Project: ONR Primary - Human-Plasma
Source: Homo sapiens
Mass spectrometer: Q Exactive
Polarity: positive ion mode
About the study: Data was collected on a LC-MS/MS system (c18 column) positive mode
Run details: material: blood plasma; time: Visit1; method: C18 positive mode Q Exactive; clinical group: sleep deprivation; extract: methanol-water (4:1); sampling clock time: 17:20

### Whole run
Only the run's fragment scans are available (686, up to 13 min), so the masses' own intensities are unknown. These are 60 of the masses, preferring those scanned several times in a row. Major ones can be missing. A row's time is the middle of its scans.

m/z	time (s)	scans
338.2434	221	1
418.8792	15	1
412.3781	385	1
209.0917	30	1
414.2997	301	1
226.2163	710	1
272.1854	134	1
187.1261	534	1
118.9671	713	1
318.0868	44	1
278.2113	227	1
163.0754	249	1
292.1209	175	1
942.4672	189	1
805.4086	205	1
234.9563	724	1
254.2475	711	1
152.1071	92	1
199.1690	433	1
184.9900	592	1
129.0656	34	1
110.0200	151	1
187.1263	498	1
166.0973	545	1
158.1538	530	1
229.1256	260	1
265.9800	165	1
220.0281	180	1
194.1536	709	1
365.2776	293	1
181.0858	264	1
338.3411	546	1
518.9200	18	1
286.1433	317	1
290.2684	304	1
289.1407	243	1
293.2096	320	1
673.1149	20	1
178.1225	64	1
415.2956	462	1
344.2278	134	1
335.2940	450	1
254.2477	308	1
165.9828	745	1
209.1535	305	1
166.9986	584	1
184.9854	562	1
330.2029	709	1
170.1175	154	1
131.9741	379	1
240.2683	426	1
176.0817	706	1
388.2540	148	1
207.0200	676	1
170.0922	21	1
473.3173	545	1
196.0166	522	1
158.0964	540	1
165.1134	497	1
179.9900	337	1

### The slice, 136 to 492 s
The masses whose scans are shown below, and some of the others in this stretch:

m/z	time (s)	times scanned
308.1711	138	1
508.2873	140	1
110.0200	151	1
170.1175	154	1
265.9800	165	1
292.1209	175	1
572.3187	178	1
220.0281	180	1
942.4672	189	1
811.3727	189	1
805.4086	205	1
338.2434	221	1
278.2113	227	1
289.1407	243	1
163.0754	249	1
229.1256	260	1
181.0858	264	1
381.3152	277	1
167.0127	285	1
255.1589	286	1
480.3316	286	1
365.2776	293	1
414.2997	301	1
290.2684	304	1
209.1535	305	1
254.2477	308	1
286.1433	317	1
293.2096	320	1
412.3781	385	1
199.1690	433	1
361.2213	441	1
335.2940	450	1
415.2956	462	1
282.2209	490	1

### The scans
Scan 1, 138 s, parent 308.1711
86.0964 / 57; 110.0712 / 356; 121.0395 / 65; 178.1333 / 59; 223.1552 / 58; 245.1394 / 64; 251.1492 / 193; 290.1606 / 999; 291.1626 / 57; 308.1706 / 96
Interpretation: The ion is C14H22N5O3+. (p = 0.99). Class: Carboxylic acids and derivatives.
Peak assignments: m/z 86.0964 C5H12N+ | m/z 110.0712 C5H8N3+ | m/z 121.0395 C6H5N2O+ | m/z 178.1333 C10H16N3+ | m/z 223.1552 C11H19N4O+ | m/z 245.1394 C13H17N4O+ | m/z 251.1492 C12H19N4O2+ | m/z 290.1606 C14H20N5O2+ | m/z 308.1706 C14H22N5O3+ (precursor)

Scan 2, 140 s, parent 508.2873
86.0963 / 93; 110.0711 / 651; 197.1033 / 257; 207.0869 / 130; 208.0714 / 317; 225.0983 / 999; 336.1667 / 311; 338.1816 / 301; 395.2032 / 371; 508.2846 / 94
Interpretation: Ion C23H38N7O6+, likely [M+H]+ of C23H37N7O6; structure open. (p = 0.94).
Peak assignments: m/z 86.0963 C5H12N+ | m/z 110.0711 C5H8N3+ | m/z 197.1033 C8H13N4O2+ | m/z 208.0714 C9H10N3O3+ | m/z 225.0983 C9H13N4O3+ | m/z 336.1667 C15H22N5O4+ | m/z 338.1816 C15H24N5O4+ | m/z 395.2032 C17H27N6O5+ | m/z 508.2846 C23H38N7O6+ (precursor)

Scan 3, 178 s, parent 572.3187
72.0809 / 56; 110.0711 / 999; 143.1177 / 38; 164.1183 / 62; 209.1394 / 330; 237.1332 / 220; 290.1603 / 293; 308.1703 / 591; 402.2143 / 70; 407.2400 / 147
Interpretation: Ion C28H42N7O6+, likely [M+H]+ of C28H41N7O6; structure open. (p = 0.99). Class: Polypeptides.
Peak assignments: m/z 72.0809 C4H10N+ | m/z 110.0711 C5H8N3+ | m/z 164.1183 C9H14N3+ | m/z 209.1394 C10H17N4O+ | m/z 237.1332 C10H21O6+ | m/z 308.1703 C14H22N5O3+ | m/z 407.2400 C19H31N6O4+
Ranked candidates for C28H41N7O6 [M+H]+: CC(N)C(=O)NC(C(=O)NC(Cc1cnc[nH]1)C(=O)NC(C(=O)NC(Cc1ccccc1)C(=O)O)C(C)C)C(C)C (in silico) 0.19 | not listed 0.81

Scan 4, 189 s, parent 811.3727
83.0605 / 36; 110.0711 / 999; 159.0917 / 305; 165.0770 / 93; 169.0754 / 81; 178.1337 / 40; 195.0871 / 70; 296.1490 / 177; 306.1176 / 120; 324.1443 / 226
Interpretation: The ion is C37H51N10O11+. (p = 0.94).
Peak assignments: m/z 110.0711 C5H8N3+ | m/z 159.0917 C10H11N2+ | m/z 165.0770 C7H9N4O+ | m/z 169.0754 C11H9N2+ | m/z 178.1337 C10H16N3+ | m/z 296.1490 C15H22NO5+ | m/z 306.1176 C12H20NO8+

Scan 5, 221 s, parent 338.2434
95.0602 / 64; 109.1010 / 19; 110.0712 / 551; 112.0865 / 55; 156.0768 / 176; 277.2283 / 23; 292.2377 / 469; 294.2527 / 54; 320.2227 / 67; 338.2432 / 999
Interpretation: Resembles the [M+H]+ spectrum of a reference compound (CCCCCCCCC(C)NC(Cc1cnc[nH]1)C(=O)O, m/z 296.2333); the precursor differs by +C2H2O. 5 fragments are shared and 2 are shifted. Ion C18H32N3O3+, neutral C18H31N3O3.
Peak assignments: m/z 95.0602 C5H7N2+ | m/z 110.0712 C5H8N3+ | m/z 112.0865 C5H10N3+ | m/z 156.0768 C6H10N3O2+ | m/z 292.2377 C17H30N3O+ | m/z 294.2527 C17H32N3O+ | m/z 338.2432 C18H32N3O3+ (precursor)

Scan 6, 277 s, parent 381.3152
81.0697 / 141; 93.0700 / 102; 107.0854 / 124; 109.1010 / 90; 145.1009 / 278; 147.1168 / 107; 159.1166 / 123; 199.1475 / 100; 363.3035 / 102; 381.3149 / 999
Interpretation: The ion is C27H41O+. (p = 1.00). Class: Steroids and steroid derivatives.
Peak assignments: m/z 81.0697 C6H9+ | m/z 93.0700 C7H9+ | m/z 107.0854 C8H11+ | m/z 109.1010 C8H13+ | m/z 145.1009 C11H13+ | m/z 147.1168 C11H15+ | m/z 159.1166 C12H15+ | m/z 199.1475 C15H19+ | m/z 363.3035 C27H39+ | m/z 381.3149 C27H41O+ (precursor)

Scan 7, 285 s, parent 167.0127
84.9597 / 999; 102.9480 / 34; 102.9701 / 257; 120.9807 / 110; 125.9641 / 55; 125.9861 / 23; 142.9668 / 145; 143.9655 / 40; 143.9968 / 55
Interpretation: Reads as inorganic or metal-containing ion. (p = 0.80)

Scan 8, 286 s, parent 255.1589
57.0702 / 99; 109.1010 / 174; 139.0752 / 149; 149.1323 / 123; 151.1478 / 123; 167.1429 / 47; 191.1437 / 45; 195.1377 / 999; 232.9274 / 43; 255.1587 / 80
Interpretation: Ion C14H23O4+, likely [M+H]+ of C14H22O4; structure open. (p = 0.89).
Peak assignments: m/z 57.0702 C4H9+ | m/z 109.1010 C8H13+ | m/z 139.0752 C8H11O2+ | m/z 149.1323 C11H17+ | m/z 151.1478 C11H19+ | m/z 167.1429 C11H19O+ | m/z 191.1437 C13H19O+ | m/z 195.1377 C12H19O2+ | m/z 255.1587 C14H23O4+ (precursor)

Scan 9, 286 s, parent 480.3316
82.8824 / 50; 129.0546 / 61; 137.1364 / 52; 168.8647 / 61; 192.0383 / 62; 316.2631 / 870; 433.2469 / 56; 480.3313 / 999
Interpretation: Best ion formula, uncertain: C27H46NO6+. (p = 0.71).
Peak assignments: m/z 129.0546 C6H9O3+ | m/z 316.2631 C21H34NO+ | m/z 480.3313 C27H46NO6+ (precursor)
Ranked candidates for C27H47NO7 [M+H-H2O]+: CC1OC(OC2CCC3(C)C(CCC4C3CCC3(C)C(C(O)CN)CCC43O)C2)C(O)C(O)C1O 0.17 | not listed 0.83

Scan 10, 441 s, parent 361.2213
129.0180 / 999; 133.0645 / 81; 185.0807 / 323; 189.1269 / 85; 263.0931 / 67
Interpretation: [M+H]+ of C18H32O7: Tributyl citrate, CCCCOC(=O)CC(O)(CC(=O)OCCCC)C(=O)OCCCC, or an isomer much like it. (p = 0.92).
Peak assignments: m/z 129.0180 C5H5O4+ | m/z 133.0645 C9H9O+ | m/z 185.0807 C9H13O4+ | m/z 189.1269 C13H17O+
Ranked candidates for C18H32O7 [M+H]+: Tributyl citrate, CCCCOC(=O)CC(O)(CC(=O)OCCCC)C(=O)OCCCC 0.48 | CCCCOC(=O)CC(O)(CC(=O)OCC(C)C)C(=O)OCCCC 0.13 | tris(2-methylpropyl) 2-hydroxypropane-1,2,3-tricarboxylate, CC(C)COC(=O)CC(O)(CC(=O)OCC(C)C)C(=O)OCC(C)C 0.05 | CCCCOC(=O)CC(O)(CC(=O)OCC(C)C)C(=O)OCC(C)C 0.03 | not listed 0.31

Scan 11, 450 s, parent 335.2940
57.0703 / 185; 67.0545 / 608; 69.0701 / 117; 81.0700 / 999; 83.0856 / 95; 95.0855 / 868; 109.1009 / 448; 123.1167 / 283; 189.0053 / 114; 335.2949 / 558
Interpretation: The ion is C22H39O2+. (p = 1.00).
Peak assignments: m/z 57.0703 C4H9+ | m/z 67.0545 C5H7+ | m/z 69.0701 C5H9+ | m/z 81.0700 C6H9+ | m/z 83.0856 C6H11+ | m/z 95.0855 C7H11+ | m/z 109.1009 C8H13+ | m/z 123.1167 C9H15+ | m/z 335.2949 C22H39O2+ (precursor)

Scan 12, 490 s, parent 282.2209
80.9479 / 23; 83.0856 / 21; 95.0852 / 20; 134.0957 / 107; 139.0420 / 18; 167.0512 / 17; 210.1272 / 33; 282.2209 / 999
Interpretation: Ion C20H28N+, likely [M+H]+ of C20H27N; structure open. (p = 0.90).
Peak assignments: m/z 83.0856 C6H11+ | m/z 95.0852 C7H11+ | m/z 134.0957 C9H12N+ | m/z 210.1272 C15H16N+ | m/z 282.2209 C20H28N+ (precursor)
Ranked candidates for C20H27N [M+H]+: N-phenyl-4-(2,4,4-trimethylpentan-2-yl)aniline, CC(C)(C)CC(C)(C)c1ccc(Nc2ccccc2)cc1 0.43 | DBDPA, CC(C)(C)c1ccc(Nc2ccc(C(C)(C)C)cc2)cc1 0.33 | not listed 0.24

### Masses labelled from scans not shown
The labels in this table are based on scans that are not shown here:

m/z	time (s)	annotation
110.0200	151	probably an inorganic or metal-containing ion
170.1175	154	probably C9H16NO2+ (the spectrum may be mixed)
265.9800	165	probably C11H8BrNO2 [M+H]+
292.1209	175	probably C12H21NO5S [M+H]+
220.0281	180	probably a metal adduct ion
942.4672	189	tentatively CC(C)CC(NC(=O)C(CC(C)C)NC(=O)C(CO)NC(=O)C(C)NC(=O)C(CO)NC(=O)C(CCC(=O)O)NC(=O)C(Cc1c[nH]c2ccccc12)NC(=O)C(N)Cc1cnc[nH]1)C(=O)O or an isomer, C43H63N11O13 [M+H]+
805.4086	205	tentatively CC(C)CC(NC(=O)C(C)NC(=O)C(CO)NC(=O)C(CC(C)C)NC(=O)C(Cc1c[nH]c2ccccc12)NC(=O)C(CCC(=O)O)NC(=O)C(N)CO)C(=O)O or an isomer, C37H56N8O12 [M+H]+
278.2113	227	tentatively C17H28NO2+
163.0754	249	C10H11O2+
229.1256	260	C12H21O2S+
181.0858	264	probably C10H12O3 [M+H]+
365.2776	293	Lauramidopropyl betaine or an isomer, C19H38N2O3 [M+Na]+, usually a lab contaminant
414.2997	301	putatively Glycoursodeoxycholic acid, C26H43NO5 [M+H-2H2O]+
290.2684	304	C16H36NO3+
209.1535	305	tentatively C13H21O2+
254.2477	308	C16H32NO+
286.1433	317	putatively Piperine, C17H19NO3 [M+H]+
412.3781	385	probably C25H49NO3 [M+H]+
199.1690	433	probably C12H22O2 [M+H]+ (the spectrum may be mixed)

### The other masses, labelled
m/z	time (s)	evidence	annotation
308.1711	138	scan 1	C14H22N5O3+
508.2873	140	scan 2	probably C23H37N7O6 [M+H]+
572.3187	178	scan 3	probably C28H41N7O6 [M+H]+
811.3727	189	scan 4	C37H51N10O11+
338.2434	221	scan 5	probably C18H31N3O3 [M+H]+
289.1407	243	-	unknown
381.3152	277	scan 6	C27H41O+
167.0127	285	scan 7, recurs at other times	probably an inorganic or metal-containing ion (perhaps background, or a peak's tail)
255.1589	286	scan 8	probably C14H22O4 [M+H]+
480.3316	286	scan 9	tentatively C27H46NO6+
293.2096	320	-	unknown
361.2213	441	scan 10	Tributyl citrate or an isomer, C18H32O7 [M+H]+, usually a lab contaminant
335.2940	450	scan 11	C22H39O2+
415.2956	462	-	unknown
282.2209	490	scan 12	probably C20H27N [M+H]+